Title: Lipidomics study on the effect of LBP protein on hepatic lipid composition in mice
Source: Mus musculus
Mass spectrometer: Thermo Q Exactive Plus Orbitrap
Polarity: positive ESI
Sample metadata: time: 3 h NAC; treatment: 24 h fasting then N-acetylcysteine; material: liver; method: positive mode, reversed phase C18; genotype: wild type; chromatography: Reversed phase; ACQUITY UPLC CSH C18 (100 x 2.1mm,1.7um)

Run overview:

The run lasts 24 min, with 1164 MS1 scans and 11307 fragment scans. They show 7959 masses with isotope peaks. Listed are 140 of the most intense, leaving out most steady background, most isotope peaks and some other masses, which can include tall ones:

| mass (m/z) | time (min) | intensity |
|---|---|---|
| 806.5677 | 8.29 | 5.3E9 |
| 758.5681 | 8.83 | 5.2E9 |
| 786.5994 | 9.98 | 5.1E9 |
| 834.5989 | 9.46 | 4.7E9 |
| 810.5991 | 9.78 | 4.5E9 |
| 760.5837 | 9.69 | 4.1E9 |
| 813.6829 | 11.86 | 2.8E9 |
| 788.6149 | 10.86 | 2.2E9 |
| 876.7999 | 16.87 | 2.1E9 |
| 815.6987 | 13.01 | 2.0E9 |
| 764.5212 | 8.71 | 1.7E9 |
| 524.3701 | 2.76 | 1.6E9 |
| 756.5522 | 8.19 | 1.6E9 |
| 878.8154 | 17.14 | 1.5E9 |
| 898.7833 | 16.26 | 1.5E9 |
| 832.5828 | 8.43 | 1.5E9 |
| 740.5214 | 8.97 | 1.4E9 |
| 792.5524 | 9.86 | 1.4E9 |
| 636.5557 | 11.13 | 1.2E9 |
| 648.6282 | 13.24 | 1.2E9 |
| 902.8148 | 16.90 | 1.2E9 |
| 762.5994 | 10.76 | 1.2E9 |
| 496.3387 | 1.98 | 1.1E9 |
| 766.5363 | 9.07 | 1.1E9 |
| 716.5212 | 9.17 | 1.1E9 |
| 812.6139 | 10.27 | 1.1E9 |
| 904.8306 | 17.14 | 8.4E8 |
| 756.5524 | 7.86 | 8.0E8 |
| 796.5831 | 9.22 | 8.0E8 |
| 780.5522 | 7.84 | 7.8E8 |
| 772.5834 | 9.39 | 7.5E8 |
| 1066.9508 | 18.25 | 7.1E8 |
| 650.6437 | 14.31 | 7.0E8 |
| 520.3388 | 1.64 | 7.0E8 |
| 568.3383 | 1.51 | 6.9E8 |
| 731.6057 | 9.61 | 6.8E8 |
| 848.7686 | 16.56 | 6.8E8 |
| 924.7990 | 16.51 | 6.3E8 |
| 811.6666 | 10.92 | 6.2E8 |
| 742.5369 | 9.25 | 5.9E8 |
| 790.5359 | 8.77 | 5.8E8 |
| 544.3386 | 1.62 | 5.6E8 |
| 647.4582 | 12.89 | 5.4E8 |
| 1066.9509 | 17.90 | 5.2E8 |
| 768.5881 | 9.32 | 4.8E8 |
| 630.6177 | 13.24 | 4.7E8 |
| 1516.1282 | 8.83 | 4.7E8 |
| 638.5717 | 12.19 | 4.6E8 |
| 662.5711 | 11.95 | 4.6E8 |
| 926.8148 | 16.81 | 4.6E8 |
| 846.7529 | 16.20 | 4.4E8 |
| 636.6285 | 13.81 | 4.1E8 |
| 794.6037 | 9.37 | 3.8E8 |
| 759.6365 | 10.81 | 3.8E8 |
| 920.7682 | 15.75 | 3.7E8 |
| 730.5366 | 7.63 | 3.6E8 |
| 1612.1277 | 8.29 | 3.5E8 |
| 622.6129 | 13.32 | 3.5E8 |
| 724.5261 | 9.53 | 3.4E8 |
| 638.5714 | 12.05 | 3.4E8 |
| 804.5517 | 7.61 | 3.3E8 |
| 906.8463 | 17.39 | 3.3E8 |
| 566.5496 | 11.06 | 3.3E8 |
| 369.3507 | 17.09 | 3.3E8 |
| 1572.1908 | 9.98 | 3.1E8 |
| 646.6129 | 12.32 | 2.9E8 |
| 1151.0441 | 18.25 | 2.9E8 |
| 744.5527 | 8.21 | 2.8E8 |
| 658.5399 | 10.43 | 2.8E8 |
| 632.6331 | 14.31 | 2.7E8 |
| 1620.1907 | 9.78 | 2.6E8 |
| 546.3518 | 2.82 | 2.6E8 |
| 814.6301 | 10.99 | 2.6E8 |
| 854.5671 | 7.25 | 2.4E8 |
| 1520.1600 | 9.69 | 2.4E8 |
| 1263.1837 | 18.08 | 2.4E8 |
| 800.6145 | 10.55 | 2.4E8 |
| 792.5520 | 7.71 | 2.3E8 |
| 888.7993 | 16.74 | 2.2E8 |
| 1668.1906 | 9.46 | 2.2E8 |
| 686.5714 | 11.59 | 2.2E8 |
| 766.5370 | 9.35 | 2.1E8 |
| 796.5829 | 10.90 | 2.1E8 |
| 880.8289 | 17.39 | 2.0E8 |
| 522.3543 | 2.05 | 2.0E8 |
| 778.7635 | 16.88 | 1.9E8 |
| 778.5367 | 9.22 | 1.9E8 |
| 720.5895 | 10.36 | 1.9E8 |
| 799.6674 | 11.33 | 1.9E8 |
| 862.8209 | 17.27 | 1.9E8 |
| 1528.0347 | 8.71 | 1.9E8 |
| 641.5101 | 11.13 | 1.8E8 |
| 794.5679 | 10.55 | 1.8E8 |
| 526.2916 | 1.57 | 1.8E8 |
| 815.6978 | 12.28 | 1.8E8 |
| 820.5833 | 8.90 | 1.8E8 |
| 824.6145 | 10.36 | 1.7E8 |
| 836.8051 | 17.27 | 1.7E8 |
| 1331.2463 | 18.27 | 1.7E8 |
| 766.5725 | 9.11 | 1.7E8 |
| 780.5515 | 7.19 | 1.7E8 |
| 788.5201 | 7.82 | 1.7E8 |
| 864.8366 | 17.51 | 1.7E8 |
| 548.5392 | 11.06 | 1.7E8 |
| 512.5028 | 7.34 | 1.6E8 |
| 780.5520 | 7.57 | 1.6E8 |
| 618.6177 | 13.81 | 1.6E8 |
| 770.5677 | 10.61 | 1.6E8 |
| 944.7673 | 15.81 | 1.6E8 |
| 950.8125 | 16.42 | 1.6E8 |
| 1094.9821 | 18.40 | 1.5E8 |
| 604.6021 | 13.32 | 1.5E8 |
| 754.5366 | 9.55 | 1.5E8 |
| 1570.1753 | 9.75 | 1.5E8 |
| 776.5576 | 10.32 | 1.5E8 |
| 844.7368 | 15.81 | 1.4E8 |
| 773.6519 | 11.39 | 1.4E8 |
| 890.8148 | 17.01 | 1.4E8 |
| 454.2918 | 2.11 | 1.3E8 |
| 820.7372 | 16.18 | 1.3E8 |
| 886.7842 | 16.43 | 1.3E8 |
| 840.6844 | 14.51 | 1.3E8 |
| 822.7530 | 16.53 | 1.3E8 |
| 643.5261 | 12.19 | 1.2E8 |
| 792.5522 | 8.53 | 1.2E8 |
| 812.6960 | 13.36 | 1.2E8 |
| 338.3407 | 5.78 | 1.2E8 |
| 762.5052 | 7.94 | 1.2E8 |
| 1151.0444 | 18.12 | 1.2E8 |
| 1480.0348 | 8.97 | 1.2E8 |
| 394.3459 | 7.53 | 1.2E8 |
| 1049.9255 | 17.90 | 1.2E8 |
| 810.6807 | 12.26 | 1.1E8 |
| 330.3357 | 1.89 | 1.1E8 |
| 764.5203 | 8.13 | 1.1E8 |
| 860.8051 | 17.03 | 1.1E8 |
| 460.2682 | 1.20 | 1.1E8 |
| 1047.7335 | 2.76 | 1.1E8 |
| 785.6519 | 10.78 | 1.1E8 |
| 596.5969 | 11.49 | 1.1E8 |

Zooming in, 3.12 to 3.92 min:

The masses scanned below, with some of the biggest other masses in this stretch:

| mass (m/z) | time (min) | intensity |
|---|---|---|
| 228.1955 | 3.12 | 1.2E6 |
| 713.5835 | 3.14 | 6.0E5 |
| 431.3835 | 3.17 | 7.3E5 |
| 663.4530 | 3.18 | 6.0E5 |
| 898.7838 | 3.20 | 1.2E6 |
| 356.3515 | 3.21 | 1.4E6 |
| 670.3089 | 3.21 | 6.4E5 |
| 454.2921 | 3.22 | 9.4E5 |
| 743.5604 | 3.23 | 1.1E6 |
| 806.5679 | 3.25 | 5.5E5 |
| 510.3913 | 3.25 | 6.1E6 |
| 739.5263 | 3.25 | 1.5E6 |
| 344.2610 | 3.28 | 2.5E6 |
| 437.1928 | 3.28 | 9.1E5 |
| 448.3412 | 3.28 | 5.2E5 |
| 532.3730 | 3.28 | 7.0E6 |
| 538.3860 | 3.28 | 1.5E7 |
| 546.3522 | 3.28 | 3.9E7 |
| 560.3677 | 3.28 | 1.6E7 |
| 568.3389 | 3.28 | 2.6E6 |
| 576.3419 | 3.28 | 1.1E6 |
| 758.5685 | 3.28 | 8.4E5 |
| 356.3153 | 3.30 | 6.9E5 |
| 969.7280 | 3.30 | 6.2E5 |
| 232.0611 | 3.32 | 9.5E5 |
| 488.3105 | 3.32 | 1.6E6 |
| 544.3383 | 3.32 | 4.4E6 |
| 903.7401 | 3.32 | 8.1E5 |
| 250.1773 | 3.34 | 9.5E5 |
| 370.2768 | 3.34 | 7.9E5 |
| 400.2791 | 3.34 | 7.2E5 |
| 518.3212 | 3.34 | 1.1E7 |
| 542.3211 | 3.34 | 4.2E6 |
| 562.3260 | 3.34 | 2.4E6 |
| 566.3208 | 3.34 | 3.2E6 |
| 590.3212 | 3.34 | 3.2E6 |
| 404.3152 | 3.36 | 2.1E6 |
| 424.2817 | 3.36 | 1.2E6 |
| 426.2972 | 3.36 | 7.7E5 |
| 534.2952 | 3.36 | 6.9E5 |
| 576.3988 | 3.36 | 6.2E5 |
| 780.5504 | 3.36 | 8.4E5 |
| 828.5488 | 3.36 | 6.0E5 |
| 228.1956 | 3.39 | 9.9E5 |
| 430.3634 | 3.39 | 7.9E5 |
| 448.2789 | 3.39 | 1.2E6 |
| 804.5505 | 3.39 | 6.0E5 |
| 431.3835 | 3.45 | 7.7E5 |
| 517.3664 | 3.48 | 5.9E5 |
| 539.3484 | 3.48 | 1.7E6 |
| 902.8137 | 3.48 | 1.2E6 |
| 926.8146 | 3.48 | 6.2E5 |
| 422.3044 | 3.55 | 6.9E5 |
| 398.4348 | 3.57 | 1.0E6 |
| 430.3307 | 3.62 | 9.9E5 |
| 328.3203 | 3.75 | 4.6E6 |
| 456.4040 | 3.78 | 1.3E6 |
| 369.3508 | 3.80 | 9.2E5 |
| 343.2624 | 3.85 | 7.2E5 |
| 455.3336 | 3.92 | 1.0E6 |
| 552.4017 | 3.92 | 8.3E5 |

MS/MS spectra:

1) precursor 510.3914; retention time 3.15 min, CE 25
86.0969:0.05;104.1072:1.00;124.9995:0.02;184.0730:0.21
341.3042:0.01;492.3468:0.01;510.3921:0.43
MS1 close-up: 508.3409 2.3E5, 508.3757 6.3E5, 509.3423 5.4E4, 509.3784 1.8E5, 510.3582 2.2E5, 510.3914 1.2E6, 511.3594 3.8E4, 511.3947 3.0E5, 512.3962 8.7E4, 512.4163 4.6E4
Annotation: Probably LPC O-18:0, C26H56NO6P, as [M+H]+. (p = 0.76).
Annotated peaks:
- 510.3921 = C26H57NO6P+ (precursor)
- 184.0730 = C5H15NO4P+
- 104.1072 = C5H14NO+
- 86.0969 = C5H12N+

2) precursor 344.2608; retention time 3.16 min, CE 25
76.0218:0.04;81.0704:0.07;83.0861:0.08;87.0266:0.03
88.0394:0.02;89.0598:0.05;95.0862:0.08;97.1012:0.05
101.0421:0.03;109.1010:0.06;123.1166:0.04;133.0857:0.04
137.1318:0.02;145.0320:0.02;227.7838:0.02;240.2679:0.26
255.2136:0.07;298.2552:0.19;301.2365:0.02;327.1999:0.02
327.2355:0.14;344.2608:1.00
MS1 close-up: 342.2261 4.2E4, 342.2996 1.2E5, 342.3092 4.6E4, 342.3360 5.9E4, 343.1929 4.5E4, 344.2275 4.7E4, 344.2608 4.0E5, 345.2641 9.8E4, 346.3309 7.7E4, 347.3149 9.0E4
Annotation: C19H38NO2S+; most likely C19H37NO2S as [M+H]+. No structure assigned. (p = 0.90).
Annotated peaks:
- 344.2608 = C19H38NO2S+ (precursor)
- 327.2355 = C19H35O2S+
- 255.2136 = C16H31S+
- 145.0320 = C6H9O2S+
- 137.1318 = C10H17+
- 123.1166 = C9H15+
- 109.1010 = C8H13+
- 101.0421 = C5H9S+
- 97.1012 = C7H13+
- 95.0862 = C7H11+
- 88.0394 = C3H6NO2+
- 87.0266 = C4H7S+
- 83.0861 = C6H11+
- 81.0704 = C6H9+
- 76.0218 = C2H6NS+
Structure candidates for C19H37NO2S [M+H]+, most likely first:
- 22% CCCCCCCCCCCCCCCC1NC(C(=O)O)CS1 (in silico)
- 78% something else

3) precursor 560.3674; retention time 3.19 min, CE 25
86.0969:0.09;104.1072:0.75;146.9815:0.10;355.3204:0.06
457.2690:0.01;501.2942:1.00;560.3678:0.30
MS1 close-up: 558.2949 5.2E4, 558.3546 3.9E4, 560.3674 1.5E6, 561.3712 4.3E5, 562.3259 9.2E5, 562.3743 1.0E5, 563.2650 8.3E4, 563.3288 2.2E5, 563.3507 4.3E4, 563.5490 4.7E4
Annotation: C27H56NNaO7P+; most likely C27H56NO7P as [M+Na]+. No structure assigned. (p = 0.97).
Annotated peaks:
- 560.3678 = C27H56NNaO7P+ (precursor)
- 501.2942 = C24H47NaO7P+
- 355.3204 = C22H43O3+
- 146.9815 = C2H5NaO4P+
- 104.1072 = C5H14NO+
- 86.0969 = C5H12N+

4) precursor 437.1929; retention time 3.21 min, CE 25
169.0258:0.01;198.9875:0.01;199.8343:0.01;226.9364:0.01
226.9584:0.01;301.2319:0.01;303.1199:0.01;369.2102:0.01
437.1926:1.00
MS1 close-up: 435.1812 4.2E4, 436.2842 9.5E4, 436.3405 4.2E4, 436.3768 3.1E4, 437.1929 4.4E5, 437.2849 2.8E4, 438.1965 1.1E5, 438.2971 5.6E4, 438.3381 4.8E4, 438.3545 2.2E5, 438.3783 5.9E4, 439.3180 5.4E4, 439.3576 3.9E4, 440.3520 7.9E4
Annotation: Ion formula probably C24H30NaO6+. A better scan would help confirm this.

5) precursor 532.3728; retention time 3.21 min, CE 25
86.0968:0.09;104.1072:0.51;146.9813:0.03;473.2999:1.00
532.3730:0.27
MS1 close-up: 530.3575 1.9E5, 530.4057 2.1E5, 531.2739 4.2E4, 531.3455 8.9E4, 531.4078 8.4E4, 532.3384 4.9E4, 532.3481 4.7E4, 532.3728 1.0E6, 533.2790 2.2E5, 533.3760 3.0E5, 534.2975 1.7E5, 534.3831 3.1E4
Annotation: Elutes with scan 1, and the two masses fit one molecule, C26H56NO6P, as [M+H]+ there and [M+Na]+ here. Probably PC O-18:0, C26H56NO6P, as [M+Na]+. (p = 0.74).
Annotated peaks:
- 532.3730 = C26H56NNaO6P+ (precursor)
- 473.2999 = C23H47NaO6P+
- 104.1072 = C5H14NO+
- 86.0968 = C5H12N+

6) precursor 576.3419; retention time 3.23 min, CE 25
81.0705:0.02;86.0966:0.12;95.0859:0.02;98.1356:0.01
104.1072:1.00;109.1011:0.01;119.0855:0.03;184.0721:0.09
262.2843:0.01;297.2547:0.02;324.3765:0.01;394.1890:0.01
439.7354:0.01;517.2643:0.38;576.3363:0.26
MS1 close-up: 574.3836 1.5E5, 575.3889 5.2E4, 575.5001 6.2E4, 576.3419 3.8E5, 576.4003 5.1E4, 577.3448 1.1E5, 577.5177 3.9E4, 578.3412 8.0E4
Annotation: Appears at about the same time as scan 3, and the two masses fit one molecule, C27H56NO7P, as [M+Na]+ there and [M+K]+ here. A weak lead: LPC 19:0, C27H56NO7P, [M+K]+. Another ion of the same compound would help confirm this. (p = 0.51).
Annotated peaks:
- 104.1072 = C5H14NO+
- 86.0966 = C5H12N+

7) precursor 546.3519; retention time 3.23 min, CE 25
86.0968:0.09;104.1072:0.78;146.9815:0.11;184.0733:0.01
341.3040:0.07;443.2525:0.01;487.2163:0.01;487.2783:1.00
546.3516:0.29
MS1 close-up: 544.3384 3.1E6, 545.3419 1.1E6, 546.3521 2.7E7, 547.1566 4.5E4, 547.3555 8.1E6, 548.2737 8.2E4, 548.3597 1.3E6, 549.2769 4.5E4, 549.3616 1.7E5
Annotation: C26H54NO7P, seen as [M+Na]+: LPC 18:0.
Annotated peaks:
- 546.3516 = C26H54NNaO7P+ (precursor)
- 487.2783 = C23H45NaO7P+
- 443.2525 = C21H41NaO6P+
- 341.3040 = C21H41O3+
- 146.9815 = C2H5NaO4P+
- 104.1072 = C5H14NO+
- 86.0968 = C5H12N+

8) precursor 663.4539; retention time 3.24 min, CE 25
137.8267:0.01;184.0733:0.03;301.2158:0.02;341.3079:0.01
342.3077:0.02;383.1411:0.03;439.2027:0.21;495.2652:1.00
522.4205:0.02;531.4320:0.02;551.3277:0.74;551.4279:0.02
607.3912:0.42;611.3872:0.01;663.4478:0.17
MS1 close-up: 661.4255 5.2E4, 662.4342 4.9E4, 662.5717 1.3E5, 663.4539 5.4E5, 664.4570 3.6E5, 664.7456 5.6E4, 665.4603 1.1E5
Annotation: C42H63O4P, seen as [M+H]+. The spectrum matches Tris(2,4-di-tert-butylphenyl)phosphate, CC(C)(C)c1cc(C(C)(C)C)ccc1OP(=O)(Oc1ccc(C(C)(C)C)cc1C(C)(C)C)Oc1ccc(C(C)(C)C)cc1C(C)(C)C (MSI level 2).
Annotated peaks:
- 663.4478 = C42H64O4P+ (precursor)
- 607.3912 = C38H56O4P+
- 551.3277 = C34H48O4P+
- 495.2652 = C30H40O4P+
- 439.2027 = C26H32O4P+
- 383.1411 = C22H24O4P+

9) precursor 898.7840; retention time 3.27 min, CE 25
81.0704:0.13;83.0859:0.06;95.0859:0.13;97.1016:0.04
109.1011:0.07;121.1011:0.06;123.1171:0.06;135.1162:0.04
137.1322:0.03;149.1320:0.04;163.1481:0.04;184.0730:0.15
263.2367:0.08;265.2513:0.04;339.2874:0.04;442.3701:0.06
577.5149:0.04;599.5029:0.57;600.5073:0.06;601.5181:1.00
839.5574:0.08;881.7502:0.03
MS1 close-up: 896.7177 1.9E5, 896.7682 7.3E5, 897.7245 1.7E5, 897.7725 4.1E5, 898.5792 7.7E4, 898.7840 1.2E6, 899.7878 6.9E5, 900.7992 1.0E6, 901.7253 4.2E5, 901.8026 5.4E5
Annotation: [M+NH4]+ of TG 54:5, C57H100O6 (rule-based lipid annotation). Sum composition; the individual chains are not resolved.
Annotated peaks:
- 601.5181 = C39H69O4+
- 599.5029 = C39H67O4+
- 442.3701 = C29H48NO2+
- 263.2367 = C18H31O+
- 123.1171 = C9H15+
- 121.1011 = C9H13+
- 109.1011 = C8H13+
- 97.1016 = C7H13+
- 95.0859 = C7H11+
- 83.0859 = C6H11+
- 81.0704 = C6H9+

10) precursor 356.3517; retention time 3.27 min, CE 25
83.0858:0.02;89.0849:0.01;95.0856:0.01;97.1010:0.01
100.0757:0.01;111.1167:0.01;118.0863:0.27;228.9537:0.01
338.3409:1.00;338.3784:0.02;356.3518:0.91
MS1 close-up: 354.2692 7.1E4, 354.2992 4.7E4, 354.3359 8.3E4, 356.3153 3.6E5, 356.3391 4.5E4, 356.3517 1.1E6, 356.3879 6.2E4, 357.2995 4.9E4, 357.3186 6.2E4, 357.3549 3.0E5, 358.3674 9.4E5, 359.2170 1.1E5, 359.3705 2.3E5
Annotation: Composition C22H46NO2+; not identified further. (p = 0.97).
Annotated peaks:
- 356.3518 = C22H46NO2+ (precursor)
- 338.3409 = C22H44NO+
- 118.0863 = C5H12NO2+

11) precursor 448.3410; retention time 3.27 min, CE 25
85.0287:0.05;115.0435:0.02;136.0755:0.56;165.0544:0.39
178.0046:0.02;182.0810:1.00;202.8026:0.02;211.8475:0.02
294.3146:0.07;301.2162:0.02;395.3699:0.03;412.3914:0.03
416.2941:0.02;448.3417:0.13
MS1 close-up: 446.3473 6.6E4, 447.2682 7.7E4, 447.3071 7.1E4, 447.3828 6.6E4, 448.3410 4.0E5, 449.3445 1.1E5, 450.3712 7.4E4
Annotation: Composition C27H46NO4+; not identified further. (p = 1.00). Class: Carboxylic acids and derivatives.
Annotated peaks:
- 448.3417 = C27H46NO4+ (precursor)
- 182.0810 = C9H12NO3+
- 165.0544 = C9H9O3+
- 136.0755 = C8H10NO+
- 85.0287 = C4H5O2+

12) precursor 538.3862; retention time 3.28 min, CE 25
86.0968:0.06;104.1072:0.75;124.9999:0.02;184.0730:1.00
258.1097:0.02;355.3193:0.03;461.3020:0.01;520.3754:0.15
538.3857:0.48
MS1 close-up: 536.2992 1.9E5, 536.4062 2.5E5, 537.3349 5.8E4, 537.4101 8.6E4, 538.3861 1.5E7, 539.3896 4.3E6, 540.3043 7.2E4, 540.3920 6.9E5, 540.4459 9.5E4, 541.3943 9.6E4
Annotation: Elutes with scan 6, and the two masses fit one molecule, C27H56NO7P, as [M+K]+ there and [M+H]+ here. Level 3: LPC 19:0 | C27H56NO7P | [M+H]+.
Annotated peaks:
- 538.3857 = C27H57NO7P+ (precursor)
- 520.3754 = C27H55NO6P+
- 184.0730 = C5H15NO4P+
- 104.1072 = C5H14NO+
- 86.0968 = C5H12N+

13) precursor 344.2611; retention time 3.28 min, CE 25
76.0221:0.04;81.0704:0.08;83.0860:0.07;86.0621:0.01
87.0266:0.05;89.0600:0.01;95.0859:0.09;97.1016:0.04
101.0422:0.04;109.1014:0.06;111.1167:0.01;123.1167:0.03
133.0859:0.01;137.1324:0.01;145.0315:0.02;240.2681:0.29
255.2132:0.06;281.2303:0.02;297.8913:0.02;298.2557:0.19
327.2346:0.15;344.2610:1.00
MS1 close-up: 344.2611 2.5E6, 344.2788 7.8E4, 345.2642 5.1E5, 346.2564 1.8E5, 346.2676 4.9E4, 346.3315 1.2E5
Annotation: C19H38NO2S+; most likely C19H37NO2S as [M+H]+. No structure assigned. (p = 0.89).
Annotated peaks:
- 344.2610 = C19H38NO2S+ (precursor)
- 327.2346 = C19H35O2S+
- 298.2557 = C18H36NS+
- 281.2303 = C18H33S+
- 240.2681 = C16H34N+
- 145.0315 = C6H9O2S+
- 137.1324 = C10H17+
- 123.1167 = C9H15+
- 111.1167 = C8H15+
- 109.1014 = C8H13+
- 101.0422 = C5H9S+
- 97.1016 = C7H13+
- 95.0859 = C7H11+
- 87.0266 = C4H7S+
- 83.0860 = C6H11+
- 81.0704 = C6H9+
- 76.0221 = C2H6NS+
Structure candidates for C19H37NO2S [M+H]+, most likely first:
- 22% CCCCCCCCCCCCCCCC1NC(C(=O)O)CS1 (in silico)
- 78% something else

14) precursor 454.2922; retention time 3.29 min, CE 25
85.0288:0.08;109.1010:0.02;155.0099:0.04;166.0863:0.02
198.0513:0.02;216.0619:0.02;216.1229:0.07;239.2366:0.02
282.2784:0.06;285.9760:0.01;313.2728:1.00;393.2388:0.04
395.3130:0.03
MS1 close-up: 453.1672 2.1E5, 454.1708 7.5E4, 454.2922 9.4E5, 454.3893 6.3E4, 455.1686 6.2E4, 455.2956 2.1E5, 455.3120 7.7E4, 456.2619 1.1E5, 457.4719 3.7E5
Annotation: LPE 16:0, C21H44NO7P, [M+H]+; lysophosphatidylethanolamine by its class-specific fragments.
Annotated peaks:
- 282.2784 = C18H36NO+
- 216.1229 = C10H18NO4+
- 155.0099 = C3H8O5P+
- 85.0288 = C4H5O2+

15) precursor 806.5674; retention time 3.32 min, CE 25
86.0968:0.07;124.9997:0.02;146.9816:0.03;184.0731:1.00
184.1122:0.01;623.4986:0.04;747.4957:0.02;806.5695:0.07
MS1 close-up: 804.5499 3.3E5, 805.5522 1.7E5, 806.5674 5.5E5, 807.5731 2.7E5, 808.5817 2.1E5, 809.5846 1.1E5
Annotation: C46H81NO8P+; most likely C46H80NO8P as [M+H]+. No structure assigned. (p = 0.93).
Annotated peaks:
- 806.5695 = C46H81NO8P+ (precursor)
- 184.0731 = C5H15NO4P+
- 86.0968 = C5H12N+

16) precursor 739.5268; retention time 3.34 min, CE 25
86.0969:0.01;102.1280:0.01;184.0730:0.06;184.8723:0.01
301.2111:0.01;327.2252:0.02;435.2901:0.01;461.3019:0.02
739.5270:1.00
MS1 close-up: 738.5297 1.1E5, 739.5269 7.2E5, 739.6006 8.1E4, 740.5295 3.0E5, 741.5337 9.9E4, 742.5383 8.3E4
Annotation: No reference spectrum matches. No formula scored well. Fragments with one fitting formula: 102.1280 C6H16N+, 86.0969 C5H12N+.

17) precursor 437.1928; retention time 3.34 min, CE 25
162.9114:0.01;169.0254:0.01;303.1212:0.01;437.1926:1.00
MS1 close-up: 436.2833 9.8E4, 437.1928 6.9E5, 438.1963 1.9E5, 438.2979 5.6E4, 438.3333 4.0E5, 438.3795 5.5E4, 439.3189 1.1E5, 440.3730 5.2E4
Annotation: Ion formula probably C24H30NaO6+. A better scan would help confirm this. (p = 0.82).
Annotated peaks:
- 437.1926 = C24H30NaO6+ (precursor)
- 303.1212 = C15H20NaO5+
- 169.0254 = C9H6NaO2+
Structure candidates for C24H30O6 [M+Na]+, most likely first:
- 9% CCc1ccc(C2OC3COC(c4ccc(CC)cc4)OC3C(C(O)CO)O2)cc1
- 5% Dimethyldibenzylidene sorbitol, Cc1ccc(C2OC3COC(c4ccc(C)c(C)c4)OC3C(C(O)CO)O2)cc1C
- 86% something else

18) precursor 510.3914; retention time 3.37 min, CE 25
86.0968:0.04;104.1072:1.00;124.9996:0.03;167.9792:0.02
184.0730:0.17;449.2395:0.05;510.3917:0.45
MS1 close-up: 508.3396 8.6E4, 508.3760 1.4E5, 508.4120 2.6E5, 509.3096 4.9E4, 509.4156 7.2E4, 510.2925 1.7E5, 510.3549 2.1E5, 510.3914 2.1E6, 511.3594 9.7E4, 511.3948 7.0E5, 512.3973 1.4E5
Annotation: Probably LPC O-18:0, C26H56NO6P, as [M+H]+. (p = 0.76).
Annotated peaks:
- 510.3917 = C26H57NO6P+ (precursor)
- 184.0730 = C5H15NO4P+
- 104.1072 = C5H14NO+
- 86.0968 = C5H12N+

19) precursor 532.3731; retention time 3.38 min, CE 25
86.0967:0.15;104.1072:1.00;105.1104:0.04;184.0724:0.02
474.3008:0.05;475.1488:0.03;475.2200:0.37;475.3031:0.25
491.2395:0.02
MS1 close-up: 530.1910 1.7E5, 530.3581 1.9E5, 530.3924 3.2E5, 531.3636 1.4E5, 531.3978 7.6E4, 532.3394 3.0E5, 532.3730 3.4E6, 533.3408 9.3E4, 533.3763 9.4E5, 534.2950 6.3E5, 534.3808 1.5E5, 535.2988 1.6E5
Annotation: This mass peaks at the same time as that of scan 1, and the two masses fit one molecule, C26H56NO6P, as [M+H]+ there and [M+Na]+ here. Probably LPC O-18:0, C26H56NO6P, as [M+Na]+. A better scan would help confirm this. (p = 0.78).
Annotated peaks:
- 104.1072 = C5H14NO+
- 86.0967 = C5H12N+

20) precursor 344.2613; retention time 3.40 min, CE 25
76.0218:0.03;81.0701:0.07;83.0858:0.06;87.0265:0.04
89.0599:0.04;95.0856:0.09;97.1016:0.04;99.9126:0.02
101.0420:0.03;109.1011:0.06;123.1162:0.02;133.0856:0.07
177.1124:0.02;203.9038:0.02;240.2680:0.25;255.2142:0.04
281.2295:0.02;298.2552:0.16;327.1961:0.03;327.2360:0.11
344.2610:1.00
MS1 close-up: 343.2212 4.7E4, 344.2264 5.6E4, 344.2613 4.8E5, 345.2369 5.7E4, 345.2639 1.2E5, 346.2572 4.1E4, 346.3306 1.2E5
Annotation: C19H38NO2S+; most likely C19H37NO2S as [M+H]+. No structure assigned. (p = 0.90). Class: Carboxylic acids and derivatives.
Annotated peaks:
- 344.2610 = C19H38NO2S+ (precursor)
- 327.2360 = C19H35O2S+
- 281.2295 = C18H33S+
- 255.2142 = C16H31S+
- 240.2680 = C16H34N+
- 123.1162 = C9H15+
- 109.1011 = C8H13+
- 101.0420 = C5H9S+
- 97.1016 = C7H13+
- 95.0856 = C7H11+
- 87.0265 = C4H7S+
- 83.0858 = C6H11+
- 81.0701 = C6H9+
- 76.0218 = C2H6NS+
Structure candidates for C19H37NO2S [M+H]+, most likely first:
- 22% CCCCCCCCCCCCCCCC1NC(C(=O)O)CS1 (in silico)
- 78% something else

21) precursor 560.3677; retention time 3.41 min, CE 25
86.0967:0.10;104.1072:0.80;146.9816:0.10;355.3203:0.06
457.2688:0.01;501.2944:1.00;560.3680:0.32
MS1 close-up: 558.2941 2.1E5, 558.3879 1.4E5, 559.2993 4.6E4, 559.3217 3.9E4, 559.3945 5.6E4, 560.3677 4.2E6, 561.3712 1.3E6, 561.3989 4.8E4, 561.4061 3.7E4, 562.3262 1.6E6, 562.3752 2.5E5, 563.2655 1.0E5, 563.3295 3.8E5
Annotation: Elutes with scan 12, and the two masses fit one molecule, C27H56NO7P, as [M+H]+ there and [M+Na]+ here. That would make the ion C27H56NNaO7P+.
Annotated peaks:
- 560.3680 = C27H56NNaO7P+ (precursor)
- 501.2944 = C24H47NaO7P+
- 355.3203 = C22H43O3+
- 146.9816 = C2H5NaO4P+
- 104.1072 = C5H14NO+
- 86.0967 = C5H12N+

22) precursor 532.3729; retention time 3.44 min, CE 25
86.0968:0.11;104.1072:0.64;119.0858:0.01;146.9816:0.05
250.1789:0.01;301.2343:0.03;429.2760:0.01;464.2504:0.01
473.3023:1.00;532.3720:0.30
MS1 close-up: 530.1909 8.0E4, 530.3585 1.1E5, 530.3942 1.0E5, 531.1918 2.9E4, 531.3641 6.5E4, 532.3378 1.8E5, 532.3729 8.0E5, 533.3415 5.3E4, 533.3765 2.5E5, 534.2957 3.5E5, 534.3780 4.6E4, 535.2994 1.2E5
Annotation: This mass peaks at the same time as that of scan 1, and together they fit one molecule, C26H56NO6P, as [M+H]+ there and [M+Na]+ here. Probably LPC O-18:0, C26H56NO6P, as [M+Na]+. (p = 0.84).
Annotated peaks:
- 532.3720 = C26H56NNaO6P+ (precursor)
- 473.3023 = C23H47NaO6P+
- 146.9816 = C2H5NaO4P+
- 104.1072 = C5H14NO+
- 86.0968 = C5H12N+

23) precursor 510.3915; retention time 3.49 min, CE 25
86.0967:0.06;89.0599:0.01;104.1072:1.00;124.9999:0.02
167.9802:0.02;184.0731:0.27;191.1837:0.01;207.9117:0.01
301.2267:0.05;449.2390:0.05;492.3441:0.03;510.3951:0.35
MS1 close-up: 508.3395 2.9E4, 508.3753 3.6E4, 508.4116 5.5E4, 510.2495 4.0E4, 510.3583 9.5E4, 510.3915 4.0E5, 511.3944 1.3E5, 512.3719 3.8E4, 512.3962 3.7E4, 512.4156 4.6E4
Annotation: Probably LPC O-18:0, C26H56NO6P, as [M+H]+. (p = 0.75).
Annotated peaks:
- 510.3951 = C26H57NO6P+ (precursor)
- 184.0731 = C5H15NO4P+
- 104.1072 = C5H14NO+
- 86.0967 = C5H12N+

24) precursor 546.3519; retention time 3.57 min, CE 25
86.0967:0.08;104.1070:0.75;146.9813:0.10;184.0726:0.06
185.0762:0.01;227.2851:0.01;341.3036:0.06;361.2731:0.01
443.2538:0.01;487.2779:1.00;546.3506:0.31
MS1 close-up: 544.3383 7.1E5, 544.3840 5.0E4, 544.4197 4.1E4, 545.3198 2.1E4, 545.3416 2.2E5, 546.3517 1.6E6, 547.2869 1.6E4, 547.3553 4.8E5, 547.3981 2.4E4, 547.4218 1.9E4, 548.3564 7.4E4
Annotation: LPC 18:0, C26H54NO7P, [M+Na]+ (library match).
Annotated peaks:
- 546.3506 = C26H54NNaO7P+ (precursor)
- 443.2538 = C21H41NaO6P+
- 146.9813 = C2H5NaO4P+
- 104.1070 = C5H14NO+

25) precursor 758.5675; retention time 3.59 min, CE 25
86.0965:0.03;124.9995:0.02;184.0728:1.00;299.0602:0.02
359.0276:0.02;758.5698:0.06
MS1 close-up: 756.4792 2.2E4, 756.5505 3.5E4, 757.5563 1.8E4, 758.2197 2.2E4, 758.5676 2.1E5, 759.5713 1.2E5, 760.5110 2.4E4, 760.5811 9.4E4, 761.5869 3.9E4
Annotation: Lipid: PC 34:2 (C42H80NO8P, [M+H]+).
Annotated peaks:
- 758.5698 = C42H81NO8P+ (precursor)
- 184.0728 = C5H15NO4P+

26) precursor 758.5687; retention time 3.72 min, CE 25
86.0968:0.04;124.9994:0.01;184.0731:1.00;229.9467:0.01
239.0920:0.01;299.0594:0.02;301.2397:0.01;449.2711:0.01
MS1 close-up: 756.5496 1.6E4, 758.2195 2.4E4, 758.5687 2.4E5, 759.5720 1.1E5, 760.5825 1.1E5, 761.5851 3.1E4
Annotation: phosphatidylcholine; PC 34:2; C42H80NO8P; [M+H]+.
Annotated peaks:
- 184.0731 = C5H15NO4P+

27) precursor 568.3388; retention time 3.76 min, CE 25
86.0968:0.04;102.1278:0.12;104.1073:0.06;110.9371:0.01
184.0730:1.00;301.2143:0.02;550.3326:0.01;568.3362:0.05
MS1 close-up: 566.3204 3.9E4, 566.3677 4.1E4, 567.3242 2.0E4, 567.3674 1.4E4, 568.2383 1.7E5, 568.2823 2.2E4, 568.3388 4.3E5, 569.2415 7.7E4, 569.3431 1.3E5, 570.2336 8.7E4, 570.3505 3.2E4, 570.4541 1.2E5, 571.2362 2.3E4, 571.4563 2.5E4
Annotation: LPC 22:6, C30H50NO7P, [M+H]+; lysophosphatidylcholine by its class-specific fragments.
Annotated peaks:
- 568.3362 = C30H51NO7P+ (precursor)
- 184.0730 = C5H15NO4P+
- 104.1073 = C5H14NO+
- 102.1278 = C6H16N+

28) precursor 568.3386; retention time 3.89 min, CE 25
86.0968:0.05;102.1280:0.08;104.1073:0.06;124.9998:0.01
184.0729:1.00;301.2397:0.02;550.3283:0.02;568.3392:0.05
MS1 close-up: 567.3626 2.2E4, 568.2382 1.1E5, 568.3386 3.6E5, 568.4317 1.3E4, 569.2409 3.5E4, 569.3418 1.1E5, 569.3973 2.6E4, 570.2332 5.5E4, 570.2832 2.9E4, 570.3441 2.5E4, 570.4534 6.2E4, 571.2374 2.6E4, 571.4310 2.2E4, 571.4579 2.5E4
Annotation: lysophosphatidylcholine; LPC 22:6; C30H50NO7P; [M+H]+.
Annotated peaks:
- 568.3392 = C30H51NO7P+ (precursor)
- 184.0729 = C5H15NO4P+
- 104.1073 = C5H14NO+
- 102.1280 = C6H16N+
- 86.0968 = C5H12N+

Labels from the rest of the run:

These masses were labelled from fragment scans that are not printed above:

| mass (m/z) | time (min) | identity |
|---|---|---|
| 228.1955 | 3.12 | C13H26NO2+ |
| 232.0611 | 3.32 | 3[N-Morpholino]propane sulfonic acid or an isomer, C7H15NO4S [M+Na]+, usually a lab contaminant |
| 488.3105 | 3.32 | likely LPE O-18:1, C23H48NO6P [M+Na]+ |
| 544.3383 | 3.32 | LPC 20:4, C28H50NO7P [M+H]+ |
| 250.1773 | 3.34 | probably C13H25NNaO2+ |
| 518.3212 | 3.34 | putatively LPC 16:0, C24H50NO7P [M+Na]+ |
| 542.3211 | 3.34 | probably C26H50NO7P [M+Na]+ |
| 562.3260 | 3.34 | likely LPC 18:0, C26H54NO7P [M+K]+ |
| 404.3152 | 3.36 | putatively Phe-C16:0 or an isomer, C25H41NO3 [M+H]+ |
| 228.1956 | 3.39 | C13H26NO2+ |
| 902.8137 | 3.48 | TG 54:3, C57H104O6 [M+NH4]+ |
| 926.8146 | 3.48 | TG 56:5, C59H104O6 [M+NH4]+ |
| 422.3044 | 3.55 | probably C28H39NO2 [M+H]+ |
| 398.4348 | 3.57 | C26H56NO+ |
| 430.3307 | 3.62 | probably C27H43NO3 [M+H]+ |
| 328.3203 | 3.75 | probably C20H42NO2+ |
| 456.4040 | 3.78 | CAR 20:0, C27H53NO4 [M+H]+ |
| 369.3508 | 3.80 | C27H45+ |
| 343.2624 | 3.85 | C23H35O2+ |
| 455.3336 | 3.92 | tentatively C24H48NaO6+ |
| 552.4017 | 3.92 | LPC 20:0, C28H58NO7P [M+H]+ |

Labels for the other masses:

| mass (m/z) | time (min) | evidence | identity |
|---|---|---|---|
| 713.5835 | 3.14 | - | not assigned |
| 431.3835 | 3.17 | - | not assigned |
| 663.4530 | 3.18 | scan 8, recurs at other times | putatively Tris(2,4-di-tert-butylphenyl)phosphate, C42H63O4P [M+H]+, usually a lab contaminant (perhaps background, or a peak's tail) |
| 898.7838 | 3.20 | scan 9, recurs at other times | TG 54:5, C57H100O6 [M+NH4]+ (perhaps background, or a peak's tail) |
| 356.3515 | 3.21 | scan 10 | C22H46NO2+ |
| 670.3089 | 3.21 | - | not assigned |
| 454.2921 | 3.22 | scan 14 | LPE 16:0, C21H44NO7P [M+H]+ |
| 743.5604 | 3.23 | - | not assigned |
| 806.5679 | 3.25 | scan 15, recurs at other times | probably C46H80NO8P [M+H]+ (perhaps background, or a peak's tail) |
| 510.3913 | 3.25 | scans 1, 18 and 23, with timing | probably [M+H]+ of the molecule that gives 532.3730 (likely PC O-18:0) |
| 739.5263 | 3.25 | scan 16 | not assigned |
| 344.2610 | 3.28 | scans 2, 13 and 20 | probably C19H37NO2S [M+H]+ |
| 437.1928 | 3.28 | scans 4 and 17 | tentatively C24H30NaO6+ |
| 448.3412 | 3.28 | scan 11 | C27H46NO4+ |
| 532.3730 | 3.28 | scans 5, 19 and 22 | likely PC O-18:0, C26H56NO6P [M+Na]+ |
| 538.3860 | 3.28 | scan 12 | LPC 19:0, C27H56NO7P [M+H]+ |
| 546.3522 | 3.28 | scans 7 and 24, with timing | probably [M+Na]+ of the molecule that gives 562.3260 (likely LPC 18:0) |
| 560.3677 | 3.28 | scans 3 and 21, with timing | probably [M+Na]+ of the molecule that gives 538.3860 (LPC 19:0) |
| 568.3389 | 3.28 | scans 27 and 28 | LPC 22:6, C30H50NO7P [M+H]+ |
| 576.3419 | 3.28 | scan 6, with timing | probably [M+K]+ of the molecule that gives 538.3860 (LPC 19:0) |
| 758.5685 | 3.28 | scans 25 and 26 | PC 34:2, C42H80NO8P [M+H]+ |
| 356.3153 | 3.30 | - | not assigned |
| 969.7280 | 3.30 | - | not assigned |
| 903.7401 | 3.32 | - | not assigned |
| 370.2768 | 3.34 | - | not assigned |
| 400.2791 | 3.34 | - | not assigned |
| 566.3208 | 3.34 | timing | probably [M+Na]+ of the molecule that gives 544.3383 (LPC 20:4) |
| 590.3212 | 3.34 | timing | probably [M+Na]+ of the molecule that gives 568.3389 (LPC 22:6) |
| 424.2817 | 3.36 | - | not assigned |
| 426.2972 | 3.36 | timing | probably [M+Na]+ of the molecule that gives 404.3152 (putatively Phe-C16:0 or an isomer) |
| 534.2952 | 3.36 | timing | probably [M+K]+ of the molecule that gives 518.3212 (putatively LPC 16:0) |
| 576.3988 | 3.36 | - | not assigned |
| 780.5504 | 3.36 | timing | probably [M+Na]+ of the molecule that gives 758.5685 (PC 34:2) |
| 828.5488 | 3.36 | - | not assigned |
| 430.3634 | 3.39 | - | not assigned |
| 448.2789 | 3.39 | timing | probably [M+2Na-H]+ of the molecule that gives 404.3152 (putatively Phe-C16:0 or an isomer) |
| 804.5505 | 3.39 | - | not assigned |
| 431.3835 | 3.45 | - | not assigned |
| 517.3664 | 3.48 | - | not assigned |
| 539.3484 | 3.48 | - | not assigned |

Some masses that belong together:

- At 3.28 min, 3 masses probably come from one molecule, LPC 19:0 (C27H56NO7P): 538.3860 [M+H]+, 560.3677 [M+Na]+ and 576.3419 [M+K]+.
- At 3.28 min, 2 masses probably come from one molecule, likely PC O-18:0 (C26H56NO6P): 532.3730 [M+Na]+ and 510.3913 [M+H]+.
- At 3.28 min, 2 masses probably come from one molecule, LPC 22:6 (C30H50NO7P): 568.3389 [M+H]+ and 590.3212 [M+Na]+.
- At 3.28 min, 2 masses probably come from one molecule, PC 34:2 (C42H80NO8P): 758.5685 [M+H]+ and 780.5504 [M+Na]+.
- At 3.32 min, 2 masses probably come from one molecule, LPC 20:4 (C28H50NO7P): 544.3383 [M+H]+ and 566.3208 [M+Na]+.
- At 3.34 min, 2 masses probably come from one molecule, putatively LPC 16:0 (C24H50NO7P): 518.3212 [M+Na]+ and 534.2952 [M+K]+.
- At 3.34 min, 2 masses probably come from one molecule, likely LPC 18:0 (C26H54NO7P): 562.3260 [M+K]+ and 546.3522 [M+Na]+.
- At 3.36 min, 3 masses probably come from one molecule, putatively Phe-C16:0 or an isomer (C25H41NO3): 404.3152 [M+H]+, 426.2972 [M+Na]+ and 448.2789 [M+2Na-H]+.